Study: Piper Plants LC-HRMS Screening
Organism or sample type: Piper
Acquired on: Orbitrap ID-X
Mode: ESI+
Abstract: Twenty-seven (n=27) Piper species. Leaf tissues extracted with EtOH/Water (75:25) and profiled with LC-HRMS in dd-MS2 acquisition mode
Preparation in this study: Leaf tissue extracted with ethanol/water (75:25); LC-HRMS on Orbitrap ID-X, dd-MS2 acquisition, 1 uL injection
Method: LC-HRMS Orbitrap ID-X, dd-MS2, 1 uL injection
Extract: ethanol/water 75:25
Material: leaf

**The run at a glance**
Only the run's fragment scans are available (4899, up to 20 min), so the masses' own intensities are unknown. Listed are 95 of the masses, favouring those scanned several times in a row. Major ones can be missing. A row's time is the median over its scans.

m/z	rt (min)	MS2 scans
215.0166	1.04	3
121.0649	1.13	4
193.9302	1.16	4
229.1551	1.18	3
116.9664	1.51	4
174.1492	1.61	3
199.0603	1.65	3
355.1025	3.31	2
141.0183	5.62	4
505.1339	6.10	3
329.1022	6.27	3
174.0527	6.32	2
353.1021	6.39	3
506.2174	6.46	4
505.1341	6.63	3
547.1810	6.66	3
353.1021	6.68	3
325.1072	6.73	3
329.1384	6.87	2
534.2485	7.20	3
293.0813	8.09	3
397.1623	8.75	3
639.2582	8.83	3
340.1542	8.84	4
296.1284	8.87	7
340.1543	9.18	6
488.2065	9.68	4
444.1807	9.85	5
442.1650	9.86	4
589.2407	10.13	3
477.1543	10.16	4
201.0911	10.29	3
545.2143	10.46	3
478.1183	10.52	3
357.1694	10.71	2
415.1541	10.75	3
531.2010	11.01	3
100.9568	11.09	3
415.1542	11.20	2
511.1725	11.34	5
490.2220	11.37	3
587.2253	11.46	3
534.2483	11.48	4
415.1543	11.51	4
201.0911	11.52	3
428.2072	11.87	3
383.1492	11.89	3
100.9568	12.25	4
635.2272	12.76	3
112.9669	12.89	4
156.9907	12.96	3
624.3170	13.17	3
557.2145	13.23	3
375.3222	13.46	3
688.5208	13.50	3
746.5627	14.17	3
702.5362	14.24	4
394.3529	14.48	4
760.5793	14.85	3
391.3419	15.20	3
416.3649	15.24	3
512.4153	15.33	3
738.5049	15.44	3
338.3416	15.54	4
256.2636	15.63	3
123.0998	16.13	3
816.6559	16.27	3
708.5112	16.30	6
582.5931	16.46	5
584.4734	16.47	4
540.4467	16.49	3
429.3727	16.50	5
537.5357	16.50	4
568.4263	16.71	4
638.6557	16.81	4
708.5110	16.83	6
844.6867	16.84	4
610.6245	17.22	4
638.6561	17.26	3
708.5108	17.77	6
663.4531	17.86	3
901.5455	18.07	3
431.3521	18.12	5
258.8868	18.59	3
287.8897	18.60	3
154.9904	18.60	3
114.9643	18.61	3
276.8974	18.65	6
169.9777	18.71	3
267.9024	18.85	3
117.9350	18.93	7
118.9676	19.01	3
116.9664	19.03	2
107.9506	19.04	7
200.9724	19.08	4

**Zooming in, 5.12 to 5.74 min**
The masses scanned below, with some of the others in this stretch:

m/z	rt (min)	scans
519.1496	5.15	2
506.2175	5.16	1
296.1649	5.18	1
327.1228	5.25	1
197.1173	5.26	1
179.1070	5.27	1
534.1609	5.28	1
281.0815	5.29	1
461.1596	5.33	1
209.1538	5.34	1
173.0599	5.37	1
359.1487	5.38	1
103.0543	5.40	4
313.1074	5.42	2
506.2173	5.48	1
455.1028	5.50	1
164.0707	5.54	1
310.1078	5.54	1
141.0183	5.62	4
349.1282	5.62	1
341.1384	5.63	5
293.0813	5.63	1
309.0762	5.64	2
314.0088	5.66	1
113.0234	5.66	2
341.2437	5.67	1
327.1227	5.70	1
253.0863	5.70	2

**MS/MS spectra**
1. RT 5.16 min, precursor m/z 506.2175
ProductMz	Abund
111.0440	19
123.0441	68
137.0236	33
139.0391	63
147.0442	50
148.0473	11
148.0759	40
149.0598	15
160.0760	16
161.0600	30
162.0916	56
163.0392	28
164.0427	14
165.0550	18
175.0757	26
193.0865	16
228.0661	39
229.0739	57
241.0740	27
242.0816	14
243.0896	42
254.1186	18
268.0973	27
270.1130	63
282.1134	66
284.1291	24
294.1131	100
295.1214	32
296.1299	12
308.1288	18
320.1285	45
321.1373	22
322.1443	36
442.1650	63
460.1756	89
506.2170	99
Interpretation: Best ion formula, uncertain: C29H32NO7+. Confidence 0.65.
Fragment ions:
111.0440 C6H7O2+
123.0441 C7H7O2+
137.0236 C7H5O3+
139.0391 C7H7O3+
147.0442 C9H7O2+
148.0759 C9H10NO+
149.0598 C9H9O2+
160.0760 C10H10NO+
161.0600 C10H9O2+
162.0916 C10H12NO+
163.0392 C9H7O3+
165.0550 C9H9O3+
175.0757 C11H11O2+
193.0865 C11H13O3+
228.0661 C13H10NO3+
229.0739 C13H11NO3+•
241.0740 C14H11NO3+•
242.0816 C14H12NO3+
243.0896 C14H13NO3+•
268.0973 C16H14NO3+
270.1130 C16H16NO3+
294.1131 C18H16NO3+
308.1288 C19H18NO3+
320.1285 C20H18NO3+
322.1443 C20H20NO3+
442.1650 C27H24NO5+
460.1756 C27H26NO6+
506.2170 C29H32NO7+ (precursor)

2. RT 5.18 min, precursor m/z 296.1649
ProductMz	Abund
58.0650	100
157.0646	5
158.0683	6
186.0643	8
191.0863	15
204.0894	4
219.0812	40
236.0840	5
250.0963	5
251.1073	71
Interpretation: C19H22NO2+; most likely C19H22NO2 as [M]+. No structure assigned. Confidence 0.97. Likely class: Aporphines.
Possible structures for C19H22NO2 [M]+ (probability):
COc1ccc2c(c1O)-c1cccc3c1C(C2)[N+](C)(C)CC3 0.14
COc1cc2c3c(c1O)-c1ccccc1CC3[N+](C)(C)CC2 (in silico) 0.12
Annonamine, COc1c(O)cc2c3c1-c1ccccc1CC3[N+](C)(C)CC2 0.08
other 0.66
Fragment ions:
58.0650 C3H8N+
157.0646 C11H9O+
191.0863 C15H11+
251.1073 C17H15O2+

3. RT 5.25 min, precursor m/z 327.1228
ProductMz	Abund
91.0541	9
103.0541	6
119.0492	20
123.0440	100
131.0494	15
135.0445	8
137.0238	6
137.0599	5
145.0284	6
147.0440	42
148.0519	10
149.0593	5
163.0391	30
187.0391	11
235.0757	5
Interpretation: Composition C19H19O5+; not identified further. Confidence 0.96.
Fragment ions:
91.0541 C7H7+
103.0541 C8H7+
119.0492 C8H7O+
123.0440 C7H7O2+
131.0494 C9H7O+
135.0445 C8H7O2+
137.0238 C7H5O3+
137.0599 C8H9O2+
145.0284 C9H5O2+
147.0440 C9H7O2+
149.0593 C9H9O2+
163.0391 C9H7O3+
187.0391 C11H7O3+
235.0757 C16H11O2+

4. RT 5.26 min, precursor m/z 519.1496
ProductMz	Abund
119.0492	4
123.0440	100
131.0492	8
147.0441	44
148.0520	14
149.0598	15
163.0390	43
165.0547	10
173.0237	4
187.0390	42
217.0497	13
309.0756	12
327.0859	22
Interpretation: C25H27O12+; most likely C25H26O12 as [M+H]+. No structure assigned. Confidence 0.82.
Fragment ions:
119.0492 C8H7O+
123.0440 C7H7O2+
131.0492 C9H7O+
147.0441 C9H7O2+
148.0520 C9H8O2+•
149.0598 C9H9O2+
163.0390 C9H7O3+
165.0547 C9H9O3+
187.0390 C11H7O3+
217.0497 C12H9O4+
309.0756 C18H13O5+
327.0859 C18H15O6+

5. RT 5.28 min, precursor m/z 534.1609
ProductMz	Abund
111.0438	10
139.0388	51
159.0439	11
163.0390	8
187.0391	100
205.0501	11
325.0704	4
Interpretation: Best ion formula, uncertain: C25H28NO12+. Confidence 0.81.
Fragment ions:
111.0438 C6H7O2+
139.0388 C7H7O3+
159.0439 C10H7O2+
163.0390 C9H7O3+
187.0391 C11H7O3+
205.0501 C11H9O4+
325.0704 C18H13O6+

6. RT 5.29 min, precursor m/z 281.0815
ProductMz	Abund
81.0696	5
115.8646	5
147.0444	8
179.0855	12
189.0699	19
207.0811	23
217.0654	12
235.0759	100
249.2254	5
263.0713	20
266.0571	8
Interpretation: C17H13O4+; most likely C17H12O4 as [M+H]+. No structure assigned. Confidence 0.96.
Fragment ions:
147.0444 C9H7O2+
179.0855 C14H11+
189.0699 C15H9+
207.0811 C15H11O+
217.0654 C16H9O+
235.0759 C16H11O2+

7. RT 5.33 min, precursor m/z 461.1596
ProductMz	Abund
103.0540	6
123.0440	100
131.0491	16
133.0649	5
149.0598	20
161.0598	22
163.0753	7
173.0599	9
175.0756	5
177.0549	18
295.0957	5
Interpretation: Best ion formula, uncertain: C27H25O7+. Confidence 0.78.
Fragment ions:
103.0540 C8H7+
123.0440 C7H7O2+
131.0491 C9H7O+
133.0649 C9H9O+
149.0598 C9H9O2+
161.0598 C10H9O2+
163.0753 C10H11O2+
173.0599 C11H9O2+
175.0756 C11H11O2+
177.0549 C10H9O3+
295.0957 C18H15O4+

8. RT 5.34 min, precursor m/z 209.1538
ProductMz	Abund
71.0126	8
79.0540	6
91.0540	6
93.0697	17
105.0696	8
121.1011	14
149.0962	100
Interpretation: Composition C13H21O2+; not identified further. Confidence 1.00.
Fragment ions:
71.0126 C3H3O2+
79.0540 C6H7+
91.0540 C7H7+
93.0697 C7H9+
105.0696 C8H9+
121.1011 C9H13+
149.0962 C10H13O+

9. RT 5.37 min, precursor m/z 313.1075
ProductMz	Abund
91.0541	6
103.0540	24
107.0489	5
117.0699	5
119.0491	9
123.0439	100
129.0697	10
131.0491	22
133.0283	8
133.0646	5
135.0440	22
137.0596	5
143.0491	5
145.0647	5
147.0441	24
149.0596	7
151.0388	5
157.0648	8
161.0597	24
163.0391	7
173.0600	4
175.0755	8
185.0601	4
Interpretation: Composition C18H17O5+; not identified further. Confidence 0.99.
Fragment ions:
91.0541 C7H7+
103.0540 C8H7+
107.0489 C7H7O+
117.0699 C9H9+
119.0491 C8H7O+
123.0439 C7H7O2+
129.0697 C10H9+
131.0491 C9H7O+
133.0283 C8H5O2+
133.0646 C9H9O+
135.0440 C8H7O2+
137.0596 C8H9O2+
143.0491 C10H7O+
145.0647 C10H9O+
147.0441 C9H7O2+
149.0596 C9H9O2+
151.0388 C8H7O3+
157.0648 C11H9O+
161.0597 C10H9O2+
163.0391 C9H7O3+
173.0600 C11H9O2+
175.0755 C11H11O2+
185.0601 C12H9O2+

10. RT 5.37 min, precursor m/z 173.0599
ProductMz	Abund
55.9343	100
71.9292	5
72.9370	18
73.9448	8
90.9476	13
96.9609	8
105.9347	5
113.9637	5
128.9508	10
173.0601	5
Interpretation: Best ion formula, uncertain: C11H9O2+. This ion alone may not settle the call. Much of the strong signal is not assigned to this ion.

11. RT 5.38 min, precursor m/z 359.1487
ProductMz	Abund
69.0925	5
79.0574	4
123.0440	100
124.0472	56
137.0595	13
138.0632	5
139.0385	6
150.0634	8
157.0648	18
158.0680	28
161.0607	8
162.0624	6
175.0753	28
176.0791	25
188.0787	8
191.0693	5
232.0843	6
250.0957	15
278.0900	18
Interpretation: Composition C20H23O6+; not identified further. Confidence 0.92.
Fragment ions:
123.0440 C7H7O2+
137.0595 C8H9O2+
139.0385 C7H7O3+
157.0648 C11H9O+
175.0753 C11H11O2+
191.0693 C11H11O3+

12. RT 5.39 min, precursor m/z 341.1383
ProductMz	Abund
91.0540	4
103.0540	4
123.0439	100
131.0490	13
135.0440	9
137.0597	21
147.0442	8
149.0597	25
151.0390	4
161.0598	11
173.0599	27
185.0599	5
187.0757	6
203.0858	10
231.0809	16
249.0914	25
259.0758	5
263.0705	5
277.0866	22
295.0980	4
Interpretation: Composition C20H21O5+; not identified further. Confidence 0.93.
Fragment ions:
91.0540 C7H7+
103.0540 C8H7+
123.0439 C7H7O2+
131.0490 C9H7O+
135.0440 C8H7O2+
137.0597 C8H9O2+
147.0442 C9H7O2+
149.0597 C9H9O2+
151.0390 C8H7O3+
161.0598 C10H9O2+
173.0599 C11H9O2+
185.0599 C12H9O2+
187.0757 C12H11O2+
203.0858 C16H11+
231.0809 C17H11O+
249.0914 C17H13O2+
259.0758 C18H11O2+
263.0705 C17H11O3+

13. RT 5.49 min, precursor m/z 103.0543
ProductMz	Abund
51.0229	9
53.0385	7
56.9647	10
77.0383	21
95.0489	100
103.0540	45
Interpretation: Composition C8H7+; not identified further. Much of the strong signal is not assigned to this ion.

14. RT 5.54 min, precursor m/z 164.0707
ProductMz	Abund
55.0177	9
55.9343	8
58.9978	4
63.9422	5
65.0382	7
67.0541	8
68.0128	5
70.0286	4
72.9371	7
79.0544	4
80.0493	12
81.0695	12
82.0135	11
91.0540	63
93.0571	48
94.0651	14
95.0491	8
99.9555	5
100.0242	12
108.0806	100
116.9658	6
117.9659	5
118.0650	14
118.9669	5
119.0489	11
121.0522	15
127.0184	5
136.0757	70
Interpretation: Composition C9H10NO2+; not identified further. Confidence 0.99.
Fragment ions:
55.0177 C3H3O+
65.0382 C5H5+
67.0541 C5H7+
68.0128 C3H2NO+
70.0286 C3H4NO+
79.0544 C6H7+
80.0493 C5H6N+
81.0695 C6H9+
91.0540 C7H7+
93.0571 C6H7N+•
94.0651 C6H8N+
95.0491 C6H7O+
108.0806 C7H10N+
118.0650 C8H8N+
119.0489 C8H7O+
121.0522 C7H7NO+•
136.0757 C8H10NO+

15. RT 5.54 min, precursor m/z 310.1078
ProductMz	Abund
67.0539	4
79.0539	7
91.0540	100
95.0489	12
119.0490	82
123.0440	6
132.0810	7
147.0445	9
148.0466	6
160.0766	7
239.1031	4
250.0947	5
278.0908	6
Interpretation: Composition C18H16NO4+; not identified further. Confidence 0.98.
Fragment ions:
67.0539 C5H7+
79.0539 C6H7+
91.0540 C7H7+
95.0489 C6H7O+
119.0490 C8H7O+
123.0440 C7H7O2+
132.0810 C9H10N+
147.0445 C9H7O2+

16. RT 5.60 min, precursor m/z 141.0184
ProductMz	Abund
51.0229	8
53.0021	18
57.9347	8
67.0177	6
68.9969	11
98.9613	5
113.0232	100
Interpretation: Composition C6H5O4+; not identified further. Confidence 1.00.
Fragment ions:
51.0229 C4H3+
53.0021 C3HO+
67.0177 C4H3O+
68.9969 C3HO2+
113.0232 C5H5O3+

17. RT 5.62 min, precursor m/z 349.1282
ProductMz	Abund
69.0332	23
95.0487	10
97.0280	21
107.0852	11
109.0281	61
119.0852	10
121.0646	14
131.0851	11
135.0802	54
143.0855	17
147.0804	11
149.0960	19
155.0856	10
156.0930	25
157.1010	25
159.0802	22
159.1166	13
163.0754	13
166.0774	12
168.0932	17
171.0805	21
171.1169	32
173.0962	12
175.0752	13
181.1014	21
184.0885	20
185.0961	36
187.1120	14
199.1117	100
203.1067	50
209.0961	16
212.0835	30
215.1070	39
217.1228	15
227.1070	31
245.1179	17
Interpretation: C18H21O7+; most likely C18H20O7 as [M+H]+. No structure assigned. Confidence 0.85.
Fragment ions:
69.0332 C4H5O+
95.0487 C6H7O+
97.0280 C5H5O2+
107.0852 C8H11+
109.0281 C6H5O2+
119.0852 C9H11+
121.0646 C8H9O+
131.0851 C10H11+
135.0802 C9H11O+
143.0855 C11H11+
147.0804 C10H11O+
149.0960 C10H13O+
155.0856 C12H11+
156.0930 C12H12+•
157.1010 C12H13+
159.0802 C11H11O+
159.1166 C12H15+
163.0754 C10H11O2+
166.0774 C13H10+•
168.0932 C13H12+•
171.0805 C12H11O+
171.1169 C13H15+
173.0962 C12H13O+
175.0752 C11H11O2+
181.1014 C14H13+
184.0885 C13H12O+•
185.0961 C13H13O+
187.1120 C13H15O+
199.1117 C14H15O+
203.1067 C13H15O2+
209.0961 C15H13O+
212.0835 C14H12O2+•
215.1070 C14H15O2+
217.1228 C14H17O2+
227.1070 C15H15O2+
245.1179 C15H17O3+

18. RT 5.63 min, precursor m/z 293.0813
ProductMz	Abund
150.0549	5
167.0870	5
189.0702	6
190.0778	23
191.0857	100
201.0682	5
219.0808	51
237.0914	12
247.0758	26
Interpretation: Composition C18H13O4+; not identified further. Confidence 0.99.
Fragment ions:
189.0702 C15H9+
190.0778 C15H10+•
191.0857 C15H11+
219.0808 C16H11O+
237.0914 C16H13O2+
247.0758 C17H11O2+

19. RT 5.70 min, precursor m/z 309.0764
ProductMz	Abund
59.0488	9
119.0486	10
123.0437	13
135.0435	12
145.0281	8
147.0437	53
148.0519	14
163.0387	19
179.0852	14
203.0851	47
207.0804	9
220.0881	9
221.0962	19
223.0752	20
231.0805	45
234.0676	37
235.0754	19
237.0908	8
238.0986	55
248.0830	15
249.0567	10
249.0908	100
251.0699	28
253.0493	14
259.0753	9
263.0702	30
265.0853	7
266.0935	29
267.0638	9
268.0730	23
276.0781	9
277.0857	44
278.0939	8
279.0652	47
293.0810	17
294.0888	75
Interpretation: Best ion formula, uncertain: C18H13O5+. Confidence 0.84.
Fragment ions:
119.0486 C8H7O+
123.0437 C7H7O2+
135.0435 C8H7O2+
145.0281 C9H5O2+
147.0437 C9H7O2+
148.0519 C9H8O2+•
163.0387 C9H7O3+
179.0852 C14H11+
203.0851 C16H11+
207.0804 C15H11O+
221.0962 C16H13O+
223.0752 C15H11O2+
231.0805 C17H11O+
234.0676 C16H10O2+•
235.0754 C16H11O2+
237.0908 C16H13O2+
248.0830 C17H12O2+•
251.0699 C16H11O3+
253.0493 C15H9O4+
263.0702 C17H11O3+
265.0853 C17H13O3+
268.0730 C16H12O4+•
279.0652 C17H11O4+

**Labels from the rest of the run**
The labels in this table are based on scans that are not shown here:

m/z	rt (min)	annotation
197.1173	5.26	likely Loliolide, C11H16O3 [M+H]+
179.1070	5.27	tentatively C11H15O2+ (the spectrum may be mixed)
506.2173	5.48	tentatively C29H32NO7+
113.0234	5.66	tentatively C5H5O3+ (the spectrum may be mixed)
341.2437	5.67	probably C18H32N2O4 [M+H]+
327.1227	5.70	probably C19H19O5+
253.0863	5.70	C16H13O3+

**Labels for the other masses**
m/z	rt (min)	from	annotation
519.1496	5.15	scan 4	probably C25H26O12 [M+H]+
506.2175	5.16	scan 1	tentatively C29H32NO7+
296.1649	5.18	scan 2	probably C19H22NO2 [M]+
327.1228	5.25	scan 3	C19H19O5+
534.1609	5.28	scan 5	tentatively C25H28NO12+
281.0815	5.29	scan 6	probably C17H12O4 [M+H]+
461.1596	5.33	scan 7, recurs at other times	tentatively C27H25O7+ (perhaps background, or a peak's tail)
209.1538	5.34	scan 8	C13H21O2+
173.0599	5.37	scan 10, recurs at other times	tentatively C11H9O2+ (the spectrum may be mixed) (perhaps background, or a peak's tail)
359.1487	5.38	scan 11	C20H23O6+
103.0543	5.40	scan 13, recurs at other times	probably C8H7+ (the spectrum may be mixed) (perhaps background, or a peak's tail)
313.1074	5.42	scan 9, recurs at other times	C18H17O5+ (perhaps background, or a peak's tail)
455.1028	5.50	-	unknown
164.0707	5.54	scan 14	C9H10NO2+
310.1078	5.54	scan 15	C18H16NO4+
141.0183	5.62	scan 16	C6H5O4+
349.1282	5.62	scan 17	probably C18H20O7 [M+H]+
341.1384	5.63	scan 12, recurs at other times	C20H21O5+ (perhaps background, or a peak's tail)
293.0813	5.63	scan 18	C18H13O4+
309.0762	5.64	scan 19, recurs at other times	tentatively C18H13O5+ (perhaps background, or a peak's tail)
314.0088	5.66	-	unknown